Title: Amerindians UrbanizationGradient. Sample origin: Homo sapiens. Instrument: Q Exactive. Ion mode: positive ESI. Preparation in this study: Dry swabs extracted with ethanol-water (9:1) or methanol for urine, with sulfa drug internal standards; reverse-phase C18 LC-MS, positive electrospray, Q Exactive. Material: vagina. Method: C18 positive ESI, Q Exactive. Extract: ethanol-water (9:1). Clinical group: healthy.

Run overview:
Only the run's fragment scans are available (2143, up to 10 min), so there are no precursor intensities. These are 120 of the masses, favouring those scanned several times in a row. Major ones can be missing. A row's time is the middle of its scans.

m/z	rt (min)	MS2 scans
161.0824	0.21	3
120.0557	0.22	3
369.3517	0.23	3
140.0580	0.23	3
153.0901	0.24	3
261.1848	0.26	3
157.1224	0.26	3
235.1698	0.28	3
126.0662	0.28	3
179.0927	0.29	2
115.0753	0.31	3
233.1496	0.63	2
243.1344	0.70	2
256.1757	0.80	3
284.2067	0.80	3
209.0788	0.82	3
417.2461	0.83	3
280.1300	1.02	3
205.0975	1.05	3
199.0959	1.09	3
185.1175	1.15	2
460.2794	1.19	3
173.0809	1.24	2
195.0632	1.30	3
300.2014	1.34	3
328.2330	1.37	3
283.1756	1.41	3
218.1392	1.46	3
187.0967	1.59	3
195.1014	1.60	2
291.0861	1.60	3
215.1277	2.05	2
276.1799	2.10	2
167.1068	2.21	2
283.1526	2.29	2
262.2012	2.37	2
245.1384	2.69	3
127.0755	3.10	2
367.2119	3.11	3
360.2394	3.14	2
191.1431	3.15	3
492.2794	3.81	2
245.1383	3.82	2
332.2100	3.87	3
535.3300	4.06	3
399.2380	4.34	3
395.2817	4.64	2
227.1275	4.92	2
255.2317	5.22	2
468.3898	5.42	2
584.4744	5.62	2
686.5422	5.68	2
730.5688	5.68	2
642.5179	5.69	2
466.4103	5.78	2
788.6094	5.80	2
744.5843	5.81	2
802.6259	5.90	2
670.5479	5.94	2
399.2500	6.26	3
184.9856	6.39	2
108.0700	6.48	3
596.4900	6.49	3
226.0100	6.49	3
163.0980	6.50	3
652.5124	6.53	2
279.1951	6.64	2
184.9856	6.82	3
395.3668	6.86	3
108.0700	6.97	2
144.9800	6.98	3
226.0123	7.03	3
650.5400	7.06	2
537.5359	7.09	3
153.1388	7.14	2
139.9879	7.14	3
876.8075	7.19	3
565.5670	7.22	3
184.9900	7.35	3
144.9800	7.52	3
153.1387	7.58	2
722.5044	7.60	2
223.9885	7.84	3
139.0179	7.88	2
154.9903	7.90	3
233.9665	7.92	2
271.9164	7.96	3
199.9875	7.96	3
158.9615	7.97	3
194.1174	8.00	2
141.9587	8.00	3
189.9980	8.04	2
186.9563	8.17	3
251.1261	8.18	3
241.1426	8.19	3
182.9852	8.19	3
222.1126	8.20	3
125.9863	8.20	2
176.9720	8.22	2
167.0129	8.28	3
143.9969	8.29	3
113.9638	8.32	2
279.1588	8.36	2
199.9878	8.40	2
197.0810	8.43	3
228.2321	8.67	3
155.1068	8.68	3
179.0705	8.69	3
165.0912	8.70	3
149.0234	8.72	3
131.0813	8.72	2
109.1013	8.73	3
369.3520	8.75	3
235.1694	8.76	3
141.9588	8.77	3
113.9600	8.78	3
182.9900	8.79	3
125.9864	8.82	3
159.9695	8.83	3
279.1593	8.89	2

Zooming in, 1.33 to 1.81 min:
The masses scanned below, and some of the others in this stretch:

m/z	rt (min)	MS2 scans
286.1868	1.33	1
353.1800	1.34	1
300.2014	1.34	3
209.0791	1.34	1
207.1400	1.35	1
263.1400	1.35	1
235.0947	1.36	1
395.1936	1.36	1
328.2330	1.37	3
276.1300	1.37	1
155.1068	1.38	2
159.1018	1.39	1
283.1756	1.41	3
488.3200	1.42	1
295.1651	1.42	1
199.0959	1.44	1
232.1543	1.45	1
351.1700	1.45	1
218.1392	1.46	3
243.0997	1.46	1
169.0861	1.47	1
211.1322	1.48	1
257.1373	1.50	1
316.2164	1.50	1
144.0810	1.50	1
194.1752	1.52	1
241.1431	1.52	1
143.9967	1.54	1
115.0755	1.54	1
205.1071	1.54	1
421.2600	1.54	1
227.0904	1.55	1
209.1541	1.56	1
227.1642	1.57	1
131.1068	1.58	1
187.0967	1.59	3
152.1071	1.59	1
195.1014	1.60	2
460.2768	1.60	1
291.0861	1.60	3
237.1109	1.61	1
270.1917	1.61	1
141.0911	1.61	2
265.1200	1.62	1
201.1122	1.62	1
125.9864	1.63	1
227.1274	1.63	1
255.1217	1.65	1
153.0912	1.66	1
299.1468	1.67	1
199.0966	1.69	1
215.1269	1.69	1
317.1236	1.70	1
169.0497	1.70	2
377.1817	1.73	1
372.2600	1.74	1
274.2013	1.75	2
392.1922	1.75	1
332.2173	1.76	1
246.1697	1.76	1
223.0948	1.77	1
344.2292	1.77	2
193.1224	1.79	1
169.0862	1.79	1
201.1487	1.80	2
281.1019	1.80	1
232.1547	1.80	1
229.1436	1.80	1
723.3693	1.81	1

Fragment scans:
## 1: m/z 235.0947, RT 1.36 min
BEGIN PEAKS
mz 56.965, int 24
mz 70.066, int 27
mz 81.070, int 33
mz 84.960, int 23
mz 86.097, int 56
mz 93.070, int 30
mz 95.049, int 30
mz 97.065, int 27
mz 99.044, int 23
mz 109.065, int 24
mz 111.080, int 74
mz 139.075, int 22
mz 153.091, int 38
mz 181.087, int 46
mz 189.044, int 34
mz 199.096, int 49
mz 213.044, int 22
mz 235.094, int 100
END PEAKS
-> Fragments with one fitting formula: 93.070 C7H9+, 86.097 C5H12N+, 81.070 C6H9+, 70.066 C4H8N+. Possible markers: 86.097 (leucine or isoleucine immonium), 70.066 (proline immonium).

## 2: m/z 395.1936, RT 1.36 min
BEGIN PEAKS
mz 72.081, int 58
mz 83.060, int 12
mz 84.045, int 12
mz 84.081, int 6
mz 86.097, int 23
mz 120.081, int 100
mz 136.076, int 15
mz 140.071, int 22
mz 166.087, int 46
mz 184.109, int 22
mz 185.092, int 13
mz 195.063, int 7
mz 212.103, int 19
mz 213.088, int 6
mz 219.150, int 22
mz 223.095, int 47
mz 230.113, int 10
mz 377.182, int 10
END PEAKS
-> [M+H]+ of C18H26N4O6; probably Gln-Thr-Phe, CC(O)C(NC(=O)C(N)CCC(N)=O)C(=O)NC(Cc1ccccc1)C(=O)O or a near isomer. (p = 0.73). Likely class: Polypeptides.
Assigned peaks:
  72.081 = C4H10N+
  83.060 = C4H7N2+
  84.045 = C4H6NO+
  84.081 = C5H10N+
  86.097 = C5H12N+
  120.081 = C8H10N+
  136.076 = C8H10NO+
  140.071 = C7H10NO2+
  166.087 = C9H12NO2+
  184.109 = C8H14N3O2+
  185.092 = C8H13N2O3+
  195.063 = C5H11N2O6+
  212.103 = C9H14N3O3+
  213.088 = C9H13N2O4+
  219.150 = C13H19N2O+
  223.095 = C10H13N3O3+•
  230.113 = C9H16N3O4+
  377.182 = C18H25N4O5+ (H2O lost)

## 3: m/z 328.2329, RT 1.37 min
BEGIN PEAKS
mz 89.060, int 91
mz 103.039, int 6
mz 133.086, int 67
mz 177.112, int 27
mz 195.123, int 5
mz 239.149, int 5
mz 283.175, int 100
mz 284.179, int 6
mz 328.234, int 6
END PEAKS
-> [M+NH4]+ of C14H30O7; best candidate, uncertain: CCOCCOCCOCCOCCOCCOCCO. (p = 0.63). Likely class: Organooxygen compounds.
Assigned peaks:
  89.060 = C4H9O2+
  103.039 = C4H7O3+
  133.086 = C6H13O3+
  177.112 = C8H17O4+
  195.123 = C8H19O5+
  239.149 = C10H23O6+ (C4H11NO lost)
  283.175 = C12H27O7+ (C2H7N lost)
  328.234 = C14H34NO7+ (precursor)
Ranked candidates for C14H30O7 [M+NH4]+:
  0.63 CCOCCOCCOCCOCCOCCOCCO
  0.37 not listed

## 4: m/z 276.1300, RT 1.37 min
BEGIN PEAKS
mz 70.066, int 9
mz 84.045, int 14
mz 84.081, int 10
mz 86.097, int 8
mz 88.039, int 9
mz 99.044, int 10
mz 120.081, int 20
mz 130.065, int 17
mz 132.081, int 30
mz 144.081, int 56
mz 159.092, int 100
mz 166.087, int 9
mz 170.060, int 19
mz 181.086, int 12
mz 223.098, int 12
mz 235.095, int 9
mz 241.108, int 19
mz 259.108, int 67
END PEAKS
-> Fragments with one fitting formula: 159.092 C10H11N2+, 120.081 C8H10N+, 88.039 C3H6NO2+, 70.066 C4H8N+. Possible markers: 159.092 (tryptophan immonium), 120.081 (phenylalanine immonium).

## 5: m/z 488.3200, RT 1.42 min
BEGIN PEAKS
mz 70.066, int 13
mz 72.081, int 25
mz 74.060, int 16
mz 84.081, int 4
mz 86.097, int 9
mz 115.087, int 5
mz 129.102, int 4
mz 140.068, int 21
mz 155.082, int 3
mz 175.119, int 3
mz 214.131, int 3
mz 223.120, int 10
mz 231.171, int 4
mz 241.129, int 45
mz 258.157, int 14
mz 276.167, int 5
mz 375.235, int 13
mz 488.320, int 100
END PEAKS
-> Fragments with one fitting formula: 115.087 C5H11N2O+, 86.097 C5H12N+, 84.081 C5H10N+, 74.060 C3H8NO+, 72.081 C4H10N+, 70.066 C4H8N+. Possible markers: 86.097 (leucine or isoleucine immonium), 70.066 (proline immonium).

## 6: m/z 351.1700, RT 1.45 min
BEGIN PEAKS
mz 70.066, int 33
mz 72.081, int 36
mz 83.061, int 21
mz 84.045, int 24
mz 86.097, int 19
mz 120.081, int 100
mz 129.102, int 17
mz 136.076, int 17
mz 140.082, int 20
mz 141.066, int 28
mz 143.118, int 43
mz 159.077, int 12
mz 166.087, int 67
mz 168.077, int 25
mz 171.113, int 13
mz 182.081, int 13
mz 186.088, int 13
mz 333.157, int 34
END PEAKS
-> Fragments with one fitting formula: 141.066 C6H9N2O2+, 136.076 C8H10NO+, 120.081 C8H10N+, 86.097 C5H12N+, 84.045 C4H6NO+, 83.061 C4H7N2+, 72.081 C4H10N+, 70.066 C4H8N+. Possible markers: 136.076 (tyrosine immonium), 120.081 (phenylalanine immonium), 86.097 (leucine or isoleucine immonium). Candidate ion formulas, none certain: C13H27N4O5S+, score 0.11.

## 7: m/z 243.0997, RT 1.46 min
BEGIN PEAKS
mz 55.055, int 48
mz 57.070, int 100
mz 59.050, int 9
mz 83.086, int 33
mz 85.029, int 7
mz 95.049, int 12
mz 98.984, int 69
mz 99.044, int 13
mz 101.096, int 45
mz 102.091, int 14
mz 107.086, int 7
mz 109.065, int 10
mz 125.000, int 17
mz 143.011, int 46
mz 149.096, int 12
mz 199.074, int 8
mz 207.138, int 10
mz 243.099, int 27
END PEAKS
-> [M+H]+ of C8H19O6P; best candidate, uncertain: 2-butoxyethyl 2-hydroxyethyl hydrogen phosphate, CCCCOCCOP(=O)(O)OCCO. (p = 0.70). Likely class: Organic phosphoric acids and derivatives.
Assigned peaks:
  55.055 = C4H7+
  57.070 = C4H9+
  59.050 = C3H7O+
  83.086 = C6H11+
  85.029 = C4H5O2+
  95.049 = C6H7O+
  98.984 = H4O4P+
  99.044 = C5H7O2+
  101.096 = C6H13O+
  107.086 = C8H11+
  109.065 = C7H9O+
  125.000 = C2H6O4P+
  143.011 = C2H8O5P+
  199.074 = C6H16O5P+ (C2H4O lost)
  243.099 = C8H20O6P+ (precursor)
Ranked candidates for C8H19O6P [M+H]+:
  0.70 2-butoxyethyl 2-hydroxyethyl hydrogen phosphate, CCCCOCCOP(=O)(O)OCCO
  0.05 2-(2-butoxyethoxy)ethyl dihydrogen phosphate, CCCCOCCOCCOP(=O)(O)O
  0.25 not listed

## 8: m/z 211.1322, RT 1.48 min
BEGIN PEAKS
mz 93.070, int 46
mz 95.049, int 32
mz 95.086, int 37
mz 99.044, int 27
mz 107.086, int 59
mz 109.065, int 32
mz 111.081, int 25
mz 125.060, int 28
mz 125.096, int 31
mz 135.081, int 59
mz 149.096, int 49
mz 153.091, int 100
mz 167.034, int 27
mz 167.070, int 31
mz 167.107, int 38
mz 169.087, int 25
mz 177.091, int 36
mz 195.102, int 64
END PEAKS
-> Ion formula probably C12H19O3+. (p = 0.85).
Assigned peaks:
  93.070 = C7H9+
  95.049 = C6H7O+
  95.086 = C7H11+
  99.044 = C5H7O2+
  107.086 = C8H11+
  109.065 = C7H9O+
  111.081 = C7H11O+
  125.060 = C7H9O2+ (C5H10O lost)
  135.081 = C9H11O+ (C3H8O2 lost)
  149.096 = C10H13O+ (C2H6O2 lost)
  153.091 = C9H13O2+ (C3H6O lost)
  167.070 = C9H11O3+ (C3H8 lost)
  167.107 = C10H15O2+ (C2H4O lost)
  169.087 = C9H13O3+ (C3H6 lost)
  177.091 = C11H13O2+
  195.102 = C11H15O3+ (CH4 lost)

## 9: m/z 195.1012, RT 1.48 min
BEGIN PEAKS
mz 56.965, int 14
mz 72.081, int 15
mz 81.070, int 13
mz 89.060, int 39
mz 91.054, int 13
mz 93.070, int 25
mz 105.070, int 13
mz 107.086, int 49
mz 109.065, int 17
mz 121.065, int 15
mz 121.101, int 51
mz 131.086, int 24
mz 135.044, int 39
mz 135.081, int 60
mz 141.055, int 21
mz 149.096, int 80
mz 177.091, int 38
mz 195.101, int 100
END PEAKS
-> The ion is best explained as C11H15O3+.
Assigned peaks:
  81.070 = C6H9+
  91.054 = C7H7+
  93.070 = C7H9+
  105.070 = C8H9+ (C3H6O3 lost)
  107.086 = C8H11+ (C3H4O3 lost)
  109.065 = C7H9O+ (C4H6O2 lost)
  121.065 = C8H9O+ (C3H6O2 lost)
  131.086 = C10H11+ (CH2O2 + H2O lost)
  135.044 = C8H7O2+ (C3H8O lost)
  135.081 = C9H11O+ (C2H4O2 lost)
  141.055 = C7H9O3+ (C4H6 lost)
  149.096 = C10H13O+ (CH2O2 lost)
  177.091 = C11H13O2+ (H2O lost)
  195.101 = C11H15O3+ (precursor)

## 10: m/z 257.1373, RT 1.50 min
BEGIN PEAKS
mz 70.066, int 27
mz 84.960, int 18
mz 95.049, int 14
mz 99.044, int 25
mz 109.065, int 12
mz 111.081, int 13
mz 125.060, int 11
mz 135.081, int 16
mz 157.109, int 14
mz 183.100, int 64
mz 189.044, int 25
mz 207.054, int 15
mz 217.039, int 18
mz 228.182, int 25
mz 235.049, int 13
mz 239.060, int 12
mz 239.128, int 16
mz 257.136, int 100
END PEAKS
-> Fragments with one fitting formula: 111.081 C7H11O+, 70.066 C4H8N+. Possible markers: 70.066 (proline immonium).

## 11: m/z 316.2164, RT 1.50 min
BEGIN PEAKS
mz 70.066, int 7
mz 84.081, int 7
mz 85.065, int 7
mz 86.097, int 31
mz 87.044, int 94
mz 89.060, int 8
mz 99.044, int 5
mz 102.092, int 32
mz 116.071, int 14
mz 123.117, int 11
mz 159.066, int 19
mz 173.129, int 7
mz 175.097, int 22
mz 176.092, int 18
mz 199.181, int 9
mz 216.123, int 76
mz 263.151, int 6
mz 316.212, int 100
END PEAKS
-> Fragments with one fitting formula: 123.117 C9H15+, 116.071 C5H10NO2+, 89.060 C4H9O2+, 87.044 C4H7O2+, 86.097 C5H12N+, 84.081 C5H10N+, 70.066 C4H8N+. Possible markers: 86.097 (leucine or isoleucine immonium).

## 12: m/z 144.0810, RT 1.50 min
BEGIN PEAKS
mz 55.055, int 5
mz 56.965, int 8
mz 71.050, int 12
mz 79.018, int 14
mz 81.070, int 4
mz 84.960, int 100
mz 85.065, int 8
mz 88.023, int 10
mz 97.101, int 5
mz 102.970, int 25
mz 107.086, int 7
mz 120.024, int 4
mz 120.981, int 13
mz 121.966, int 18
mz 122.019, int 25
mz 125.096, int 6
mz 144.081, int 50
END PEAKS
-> Ion formula probably C10H10N+. Much of the strong signal is not assigned to this ion.

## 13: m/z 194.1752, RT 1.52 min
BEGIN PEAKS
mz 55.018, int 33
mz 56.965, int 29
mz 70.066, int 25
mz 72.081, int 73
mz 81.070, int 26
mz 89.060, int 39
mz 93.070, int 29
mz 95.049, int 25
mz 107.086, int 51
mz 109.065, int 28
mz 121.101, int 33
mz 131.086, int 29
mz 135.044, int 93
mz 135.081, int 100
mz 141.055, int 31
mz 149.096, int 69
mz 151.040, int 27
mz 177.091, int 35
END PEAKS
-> No annotation.

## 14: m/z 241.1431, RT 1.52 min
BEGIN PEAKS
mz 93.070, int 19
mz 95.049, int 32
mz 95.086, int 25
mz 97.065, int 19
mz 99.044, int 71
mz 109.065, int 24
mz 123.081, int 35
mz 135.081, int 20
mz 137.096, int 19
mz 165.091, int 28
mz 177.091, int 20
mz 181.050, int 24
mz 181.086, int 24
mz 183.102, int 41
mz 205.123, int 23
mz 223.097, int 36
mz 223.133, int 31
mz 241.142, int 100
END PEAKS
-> Losses from the precursor: H2O to 223.133, 2 H2O to 205.123, C6H10O4 to 95.086. Fragments with one fitting formula: 95.086 C7H11+, 93.070 C7H9+.

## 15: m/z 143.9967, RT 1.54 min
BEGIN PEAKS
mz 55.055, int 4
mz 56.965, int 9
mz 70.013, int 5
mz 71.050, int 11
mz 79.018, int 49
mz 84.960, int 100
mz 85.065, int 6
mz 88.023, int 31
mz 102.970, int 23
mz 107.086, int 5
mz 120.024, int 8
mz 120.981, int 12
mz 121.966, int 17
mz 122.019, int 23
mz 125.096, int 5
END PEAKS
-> Likely inorganic or metal-containing ion. A better scan would help confirm this. (p = 0.78)

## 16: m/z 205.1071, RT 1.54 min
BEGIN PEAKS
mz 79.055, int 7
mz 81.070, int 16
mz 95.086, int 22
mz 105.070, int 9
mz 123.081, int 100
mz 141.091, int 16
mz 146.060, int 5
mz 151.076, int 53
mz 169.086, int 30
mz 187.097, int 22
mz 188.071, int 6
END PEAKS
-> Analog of Hydroxysebacic acid (O=C(O)CCCCCCC(O)CC(=O)O); mass difference -14.0157, -CH2. 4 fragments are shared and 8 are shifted. That gives C9H16O5 ([M+H]+). The scaffold is a hypothesis.
Assigned peaks:
  79.055 = C6H7+
  81.070 = C6H9+
  95.086 = C7H11+
  105.070 = C8H9+
  141.091 = C8H13O2+ (CH2O2 + H2O lost)
  151.076 = C9H11O2+ (3 H2O lost)
  169.086 = C9H13O3+ (2 H2O lost)
  187.097 = C9H15O4+ (H2O lost)

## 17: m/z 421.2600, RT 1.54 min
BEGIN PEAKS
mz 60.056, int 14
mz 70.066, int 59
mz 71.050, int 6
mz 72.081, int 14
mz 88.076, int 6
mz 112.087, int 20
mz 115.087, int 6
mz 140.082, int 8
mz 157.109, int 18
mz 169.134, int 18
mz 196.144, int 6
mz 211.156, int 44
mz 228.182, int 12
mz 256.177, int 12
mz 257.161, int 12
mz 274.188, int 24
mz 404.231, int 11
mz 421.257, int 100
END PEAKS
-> Fragments with one fitting formula: 115.087 C5H11N2O+, 88.076 C4H10NO+, 72.081 C4H10N+, 71.050 C4H7O+, 70.066 C4H8N+. Possible markers: 70.066 (proline immonium).

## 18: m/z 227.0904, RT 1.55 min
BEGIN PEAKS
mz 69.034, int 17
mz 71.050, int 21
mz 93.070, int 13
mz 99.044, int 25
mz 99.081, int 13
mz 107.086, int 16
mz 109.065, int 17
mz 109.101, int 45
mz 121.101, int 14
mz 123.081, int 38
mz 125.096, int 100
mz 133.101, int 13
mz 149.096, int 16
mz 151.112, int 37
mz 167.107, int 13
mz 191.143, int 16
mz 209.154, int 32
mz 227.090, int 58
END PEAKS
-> Appears at about the same time as scan 16, and the two masses fit one molecule, C9H16O5, as [M+H]+ there and [M+Na]+ here. Without that clue: Candidate ion formulas, none certain: C11H15O5+, score 0.79. The first would be C11H14O5 as [M+H]+. If C11H15O5+: fragment formulas: 149.096 C10H13O+, 109.101 C8H13+, 109.065 C7H9O+, 107.086 C8H11+, 99.081 C6H11O+, 99.044 C5H7O2+, 93.070 C7H9+, 71.050 C4H7O+, 69.034 C4H5O+.

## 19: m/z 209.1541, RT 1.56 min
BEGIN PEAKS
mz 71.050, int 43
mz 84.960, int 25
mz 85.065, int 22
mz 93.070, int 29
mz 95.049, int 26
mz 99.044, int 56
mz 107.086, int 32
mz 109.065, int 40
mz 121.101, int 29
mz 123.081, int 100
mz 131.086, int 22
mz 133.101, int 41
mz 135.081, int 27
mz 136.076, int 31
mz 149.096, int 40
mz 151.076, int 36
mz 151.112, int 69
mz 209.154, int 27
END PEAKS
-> Fragments with one fitting formula: 151.112 C10H15O+, 149.096 C10H13O+, 133.101 C10H13+, 107.086 C8H11+, 93.070 C7H9+, 85.065 C5H9O+, 71.050 C4H7O+.

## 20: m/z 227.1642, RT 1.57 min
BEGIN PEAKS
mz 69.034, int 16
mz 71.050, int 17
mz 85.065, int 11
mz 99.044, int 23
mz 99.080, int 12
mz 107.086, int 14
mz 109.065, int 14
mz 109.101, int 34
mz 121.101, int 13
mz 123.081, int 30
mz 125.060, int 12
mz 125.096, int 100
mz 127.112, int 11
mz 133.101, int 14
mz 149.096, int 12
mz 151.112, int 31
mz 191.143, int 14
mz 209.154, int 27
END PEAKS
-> Likely formula C13H22O3 ([M+H]+, ion C13H23O3+). (p = 0.99).
Assigned peaks:
  69.034 = C4H5O+
  71.050 = C4H7O+
  85.065 = C5H9O+
  99.044 = C5H7O2+
  99.080 = C6H11O+
  107.086 = C8H11+
  109.065 = C7H9O+
  109.101 = C8H13+
  125.060 = C7H9O2+
  127.112 = C8H15O+
  133.101 = C10H13+
  149.096 = C10H13O+
  151.112 = C10H15O+ (C3H8O2 lost)
  191.143 = C13H19O+ (2 H2O lost)
  209.154 = C13H21O2+ (H2O lost)

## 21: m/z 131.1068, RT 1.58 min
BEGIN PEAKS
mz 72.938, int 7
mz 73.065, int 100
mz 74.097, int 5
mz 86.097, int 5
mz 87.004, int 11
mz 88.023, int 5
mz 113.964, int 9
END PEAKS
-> Likely formula C7H14O2 ([M+H]+, ion C7H15O2+). (p = 0.78).
Assigned peaks:
  73.065 = C4H9O+ (C3H6O lost)
Ranked candidates for C7H14O2 [M+H]+:
  0.27 4-methoxy-4-methylpentan-2-one, COC(C)(C)CC(C)=O
  0.03 and trans-2-Isopropyl-4-methyl-1,3-dioxolane, CC1COC(C(C)C)O1
  0.70 not listed

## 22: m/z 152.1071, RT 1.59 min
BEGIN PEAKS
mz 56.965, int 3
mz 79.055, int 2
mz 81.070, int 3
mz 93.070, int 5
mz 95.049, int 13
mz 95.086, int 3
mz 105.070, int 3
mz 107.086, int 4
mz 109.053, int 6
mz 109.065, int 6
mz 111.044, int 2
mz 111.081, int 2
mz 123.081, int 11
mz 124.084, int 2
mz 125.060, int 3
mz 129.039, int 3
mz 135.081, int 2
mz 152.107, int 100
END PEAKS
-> Likely formula C9H13NO ([M+H]+, ion C9H14NO+). (p = 0.95).
Assigned peaks:
  79.055 = C6H7+ (C3H7NO lost)
  81.070 = C6H9+ (C3H5NO lost)
  93.070 = C7H9+ (C2H5NO lost)
  95.049 = C6H7O+ (C3H7N lost)
  95.086 = C7H11+ (C2H3NO lost)
  105.070 = C8H9+ (CH5NO lost)
  107.086 = C8H11+ (CH3NO lost)
  109.053 = C6H7NO+•
  109.065 = C7H9O+ (C2H5N lost)
  111.081 = C7H11O+ (C2H3N lost)
  135.081 = C9H11O+ (NH3 lost)
  152.107 = C9H14NO+ (precursor)

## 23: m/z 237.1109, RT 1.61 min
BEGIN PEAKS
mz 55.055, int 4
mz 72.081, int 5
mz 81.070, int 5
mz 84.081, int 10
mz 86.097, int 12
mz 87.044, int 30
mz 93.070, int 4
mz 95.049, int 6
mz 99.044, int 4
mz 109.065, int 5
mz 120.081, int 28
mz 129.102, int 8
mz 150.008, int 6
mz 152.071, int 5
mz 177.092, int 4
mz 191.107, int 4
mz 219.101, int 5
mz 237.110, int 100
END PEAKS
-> Losses from the precursor: H2O to 219.101. Fragments with one fitting formula: 120.081 C8H10N+, 93.070 C7H9+, 87.044 C4H7O2+, 86.097 C5H12N+, 84.081 C5H10N+, 81.070 C6H9+, 72.081 C4H10N+, 55.055 C4H7+. Possible markers: 120.081 (phenylalanine immonium), 86.097 (leucine or isoleucine immonium), 84.081 (lysine or pipecolate immonium).

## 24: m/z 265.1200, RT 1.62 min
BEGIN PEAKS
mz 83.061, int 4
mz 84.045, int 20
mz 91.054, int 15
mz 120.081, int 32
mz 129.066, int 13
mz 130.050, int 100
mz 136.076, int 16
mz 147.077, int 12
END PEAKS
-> [M+H]+ of Phenylacetylglutamine (C13H16N2O4); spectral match. NC(=O)CCC(NC(=O)Cc1ccccc1)C(=O)O. Belongs to Organic acids and derivatives / Carboxylic acids and derivatives.
Assigned peaks:
  83.061 = C4H7N2+
  84.045 = C4H6NO+
  91.054 = C7H7+ benzyl/tropylium
  129.066 = C5H9N2O2+
  130.050 = C5H8NO3+ from *C(CCC(N)=O)C(=O)O
  136.076 = C8H10NO+ from *NC(=O)Cc1ccccc1
  147.077 = C5H11N2O3+ from *NC(CCC(N)=O)C(=O)O

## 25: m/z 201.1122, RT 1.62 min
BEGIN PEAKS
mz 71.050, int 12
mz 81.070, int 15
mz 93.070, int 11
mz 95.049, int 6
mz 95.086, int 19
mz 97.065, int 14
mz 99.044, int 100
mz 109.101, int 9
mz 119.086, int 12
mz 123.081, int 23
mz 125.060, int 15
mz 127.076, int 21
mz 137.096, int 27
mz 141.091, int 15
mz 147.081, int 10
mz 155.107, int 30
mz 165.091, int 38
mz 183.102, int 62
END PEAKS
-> Likely formula C10H16O4 ([M+H]+, ion C10H17O4+). (p = 0.91).
Assigned peaks:
  71.050 = C4H7O+
  81.070 = C6H9+
  93.070 = C7H9+
  95.049 = C6H7O+
  95.086 = C7H11+
  97.065 = C6H9O+
  99.044 = C5H7O2+
  109.101 = C8H13+ (C2H4O4 lost)
  119.086 = C9H11+
  125.060 = C7H9O2+ (C3H8O2 lost)
  127.076 = C7H11O2+ (C3H6O2 lost)
  137.096 = C9H13O+ (CH2O2 + H2O lost)
  141.091 = C8H13O2+ (C2H4O2 lost)
  147.081 = C10H11O+ (3 H2O lost)
  155.107 = C9H15O2+ (CH2O2 lost)
  165.091 = C10H13O2+ (2 H2O lost)
  183.102 = C10H15O3+ (H2O lost)
Ranked candidates for C10H16O4 [M+H]+:
  0.31 6,9-dioxo-decanoic acid, CC(=O)CCC(=O)CCCCC(=O)O
  0.69 not listed

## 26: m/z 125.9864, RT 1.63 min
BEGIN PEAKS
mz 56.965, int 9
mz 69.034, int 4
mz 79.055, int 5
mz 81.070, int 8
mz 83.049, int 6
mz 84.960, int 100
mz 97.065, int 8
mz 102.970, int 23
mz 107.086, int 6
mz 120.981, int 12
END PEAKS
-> Likely calcium adduct ion: CaC3H4NO2+. (p = 0.65)

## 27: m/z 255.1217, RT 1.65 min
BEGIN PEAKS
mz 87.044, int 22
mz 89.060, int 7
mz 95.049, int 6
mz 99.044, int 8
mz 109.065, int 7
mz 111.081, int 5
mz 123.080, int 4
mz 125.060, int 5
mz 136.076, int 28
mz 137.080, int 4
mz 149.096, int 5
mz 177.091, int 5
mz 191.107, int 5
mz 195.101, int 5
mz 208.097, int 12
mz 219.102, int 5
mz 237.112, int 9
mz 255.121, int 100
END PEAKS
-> Losses from the precursor: H2O to 237.112, C2H4O2 to 195.101. Fragments with one fitting formula: 89.060 C4H9O2+, 87.044 C4H7O2+. Possible markers: 89.060 (polyethylene glycol unit).

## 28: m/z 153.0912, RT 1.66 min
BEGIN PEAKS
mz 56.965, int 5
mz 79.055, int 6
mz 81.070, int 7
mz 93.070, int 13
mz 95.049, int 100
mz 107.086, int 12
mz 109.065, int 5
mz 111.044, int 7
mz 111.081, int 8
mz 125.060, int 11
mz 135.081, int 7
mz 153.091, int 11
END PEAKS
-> The ion is C9H13O2+. (p = 1.00).
Assigned peaks:
  79.055 = C6H7+ (C3H6O2 lost)
  81.070 = C6H9+ (C3H4O2 lost)
  93.070 = C7H9+ (C2H4O2 lost)
  95.049 = C6H7O+ (C3H6O lost)
  107.086 = C8H11+ (CH2O2 lost)
  109.065 = C7H9O+ (C2H4O lost)
  111.044 = C6H7O2+ (C3H6 lost)
  111.081 = C7H11O+ (C2H2O lost)
  125.060 = C7H9O2+ (C2H4 lost)
  135.081 = C9H11O+ (H2O lost)
  153.091 = C9H13O2+ (precursor)

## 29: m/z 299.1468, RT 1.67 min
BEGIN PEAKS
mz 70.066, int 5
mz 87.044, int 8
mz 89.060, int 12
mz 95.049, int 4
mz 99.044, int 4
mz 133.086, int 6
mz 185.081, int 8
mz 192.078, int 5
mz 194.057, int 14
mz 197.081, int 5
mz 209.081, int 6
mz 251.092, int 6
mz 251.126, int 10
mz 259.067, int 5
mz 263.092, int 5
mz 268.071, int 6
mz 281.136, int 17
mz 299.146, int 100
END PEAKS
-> Losses from the precursor: H2O to 281.136. Fragments with one fitting formula: 89.060 C4H9O2+, 87.044 C4H7O2+, 70.066 C4H8N+. Possible markers: 89.060 (polyethylene glycol unit), 70.066 (proline immonium).

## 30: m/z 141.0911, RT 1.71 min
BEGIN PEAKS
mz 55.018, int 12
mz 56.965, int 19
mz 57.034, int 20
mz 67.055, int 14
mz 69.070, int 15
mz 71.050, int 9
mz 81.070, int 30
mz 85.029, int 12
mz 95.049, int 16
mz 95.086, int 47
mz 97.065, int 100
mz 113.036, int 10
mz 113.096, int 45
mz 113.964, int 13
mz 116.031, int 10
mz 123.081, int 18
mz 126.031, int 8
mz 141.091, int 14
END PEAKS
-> The ion is C8H13O2+. (p = 0.97).
Assigned peaks:
  55.018 = C3H3O+ (C5H10O lost)
  57.034 = C3H5O+ (C5H8O lost)
  67.055 = C5H7+ (C3H6O2 lost)
  69.070 = C5H9+ (C3H4O2 lost)
  71.050 = C4H7O+ (C4H6O lost)
  81.070 = C6H9+ (C2H4O2 lost)
  85.029 = C4H5O2+ (C4H8 lost)
  95.049 = C6H7O+ (C2H6O lost)
  95.086 = C7H11+ (CH2O2 lost)
  97.065 = C6H9O+ (C2H4O lost)
  113.096 = C7H13O+ (CO lost)
  141.091 = C8H13O2+ (precursor)
Ranked candidates for C8H12O2 [M+H]+:
  0.09 4-oxo-oct-2-enal, CCCCC(=O)C=CC=O
  0.05 CCCC=CC(=O)CC=O (in silico)
  0.04 4-methyl-3-oxohept-4-enal, CCC=C(C)C(=O)CC=O
  0.03 5-methyl-4-oxohept-2-enal, CCC(C)C(=O)C=CC=O
  0.79 not listed

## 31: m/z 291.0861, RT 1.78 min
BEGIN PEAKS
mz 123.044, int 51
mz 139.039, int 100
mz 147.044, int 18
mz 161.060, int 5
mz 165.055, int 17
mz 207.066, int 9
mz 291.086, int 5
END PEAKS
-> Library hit: epicatechin; C15H14O6; [M+H]+; Oc1cc(O)c2c(c1)OC(c1ccc(O)c(O)c1)C(O)C2. Ambiguous: 3`,4,4`,5,7-Pentahydroxyflavan (Oc1cc(O)c2c(c1)OC(c1ccc(O)c(O)c1)CC2O) fits too. Belongs to Phenylpropanoids and polyketides > Flavonoids.
Assigned peaks:
  123.044 = C7H7O2+
  139.039 = C7H7O3+
  147.044 = C9H7O2+
  161.060 = C10H9O2+
  165.055 = C9H9O3+
  207.066 = C11H11O4+ (C4H4O2 lost)
  291.086 = C15H15O6+ (precursor)

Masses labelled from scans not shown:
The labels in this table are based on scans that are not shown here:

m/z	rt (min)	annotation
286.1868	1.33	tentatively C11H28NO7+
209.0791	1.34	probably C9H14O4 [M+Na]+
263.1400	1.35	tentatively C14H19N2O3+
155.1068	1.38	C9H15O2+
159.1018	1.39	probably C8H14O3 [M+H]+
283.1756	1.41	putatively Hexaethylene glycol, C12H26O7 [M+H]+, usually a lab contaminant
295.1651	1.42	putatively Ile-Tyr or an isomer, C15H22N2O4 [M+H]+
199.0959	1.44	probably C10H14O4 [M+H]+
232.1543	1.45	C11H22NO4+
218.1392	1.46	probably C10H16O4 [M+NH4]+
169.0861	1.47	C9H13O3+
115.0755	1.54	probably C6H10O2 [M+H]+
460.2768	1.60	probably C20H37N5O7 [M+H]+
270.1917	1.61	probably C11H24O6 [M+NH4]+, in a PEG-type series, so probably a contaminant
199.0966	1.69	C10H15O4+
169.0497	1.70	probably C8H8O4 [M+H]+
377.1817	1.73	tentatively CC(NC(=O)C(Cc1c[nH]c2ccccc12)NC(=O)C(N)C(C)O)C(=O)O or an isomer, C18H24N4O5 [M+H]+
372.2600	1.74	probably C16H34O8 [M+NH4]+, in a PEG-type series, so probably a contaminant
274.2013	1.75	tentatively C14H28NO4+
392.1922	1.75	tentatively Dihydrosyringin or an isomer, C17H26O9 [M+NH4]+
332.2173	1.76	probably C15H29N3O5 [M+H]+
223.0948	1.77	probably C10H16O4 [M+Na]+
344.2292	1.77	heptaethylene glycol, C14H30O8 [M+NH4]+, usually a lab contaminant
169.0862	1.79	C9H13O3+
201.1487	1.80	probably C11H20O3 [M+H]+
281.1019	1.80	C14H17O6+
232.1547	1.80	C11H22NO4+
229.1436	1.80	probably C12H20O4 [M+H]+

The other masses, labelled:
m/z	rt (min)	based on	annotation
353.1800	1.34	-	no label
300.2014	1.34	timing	probably [M+NH4]+ of the molecule that gives 283.1756 (putatively Hexaethylene glycol), usually a lab contaminant
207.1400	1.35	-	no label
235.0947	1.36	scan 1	no label
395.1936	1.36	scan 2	likely Gln-Thr-Phe or an isomer, C18H26N4O6 [M+H]+
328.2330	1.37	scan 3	tentatively CCOCCOCCOCCOCCOCCOCCO, C14H30O7 [M+NH4]+, usually a lab contaminant
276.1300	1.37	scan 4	no label
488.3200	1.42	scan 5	no label
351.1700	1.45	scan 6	no label
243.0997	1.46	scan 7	tentatively 2-butoxyethyl 2-hydroxyethyl hydrogen phosphate, C8H19O6P [M+H]+, usually a lab contaminant
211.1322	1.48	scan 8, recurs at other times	tentatively C12H19O3+ (perhaps background, or a peak's tail)
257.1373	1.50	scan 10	no label
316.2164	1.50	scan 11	no label
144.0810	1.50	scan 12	tentatively C10H10N+ (the spectrum may be mixed)
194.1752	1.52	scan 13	no label
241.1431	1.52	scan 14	no label
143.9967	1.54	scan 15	probably an inorganic or metal-containing ion
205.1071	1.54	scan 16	probably C9H16O5 [M+H]+
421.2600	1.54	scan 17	no label
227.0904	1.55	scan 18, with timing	probably [M+Na]+ of the molecule that gives 205.1071 (C9H16O5)
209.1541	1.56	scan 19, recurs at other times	no label (perhaps background, or a peak's tail)
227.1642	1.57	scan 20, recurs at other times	probably C13H22O3 [M+H]+ (perhaps background, or a peak's tail)
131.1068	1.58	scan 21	probably C7H14O2 [M+H]+
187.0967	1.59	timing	probably [M+H-H2O]+ of the molecule that gives 205.1071 (C9H16O5)
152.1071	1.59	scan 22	probably C9H13NO [M+H]+
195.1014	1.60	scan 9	C11H15O3+
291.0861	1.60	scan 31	putatively epicatechin or an isomer, C15H14O6 [M+H]+
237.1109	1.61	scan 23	no label
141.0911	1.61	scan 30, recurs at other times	C8H13O2+ (perhaps background, or a peak's tail)
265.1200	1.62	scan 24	putatively Phenylacetylglutamine, C13H16N2O4 [M+H]+
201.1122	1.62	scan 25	probably C10H16O4 [M+H]+
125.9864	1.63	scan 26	probably a calcium adduct ion
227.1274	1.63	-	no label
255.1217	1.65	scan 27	no label
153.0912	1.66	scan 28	C9H13O2+
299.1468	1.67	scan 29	no label
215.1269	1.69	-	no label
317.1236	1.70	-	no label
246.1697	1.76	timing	probably [M+NH4]+ of the molecule that gives 229.1436 (C12H20O4)
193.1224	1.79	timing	probably [M+H-2H2O]+ of the molecule that gives 229.1436 (C12H20O4)
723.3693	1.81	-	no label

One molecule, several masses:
- At 1.41 min, 2 masses probably come from one molecule, putatively Hexaethylene glycol (C12H26O7), usually a lab contaminant: 283.1756 [M+H]+ and 300.2014 [M+NH4]+.
- At 1.54 min, 3 masses probably come from one molecule, C9H16O5: 205.1071 [M+H]+, 227.0904 [M+Na]+ and 187.0967 [M+H-H2O]+.
- At 1.80 min, 3 masses probably come from one molecule, C12H20O4: 229.1436 [M+H]+, 246.1697 [M+NH4]+ and 193.1224 [M+H-2H2O]+.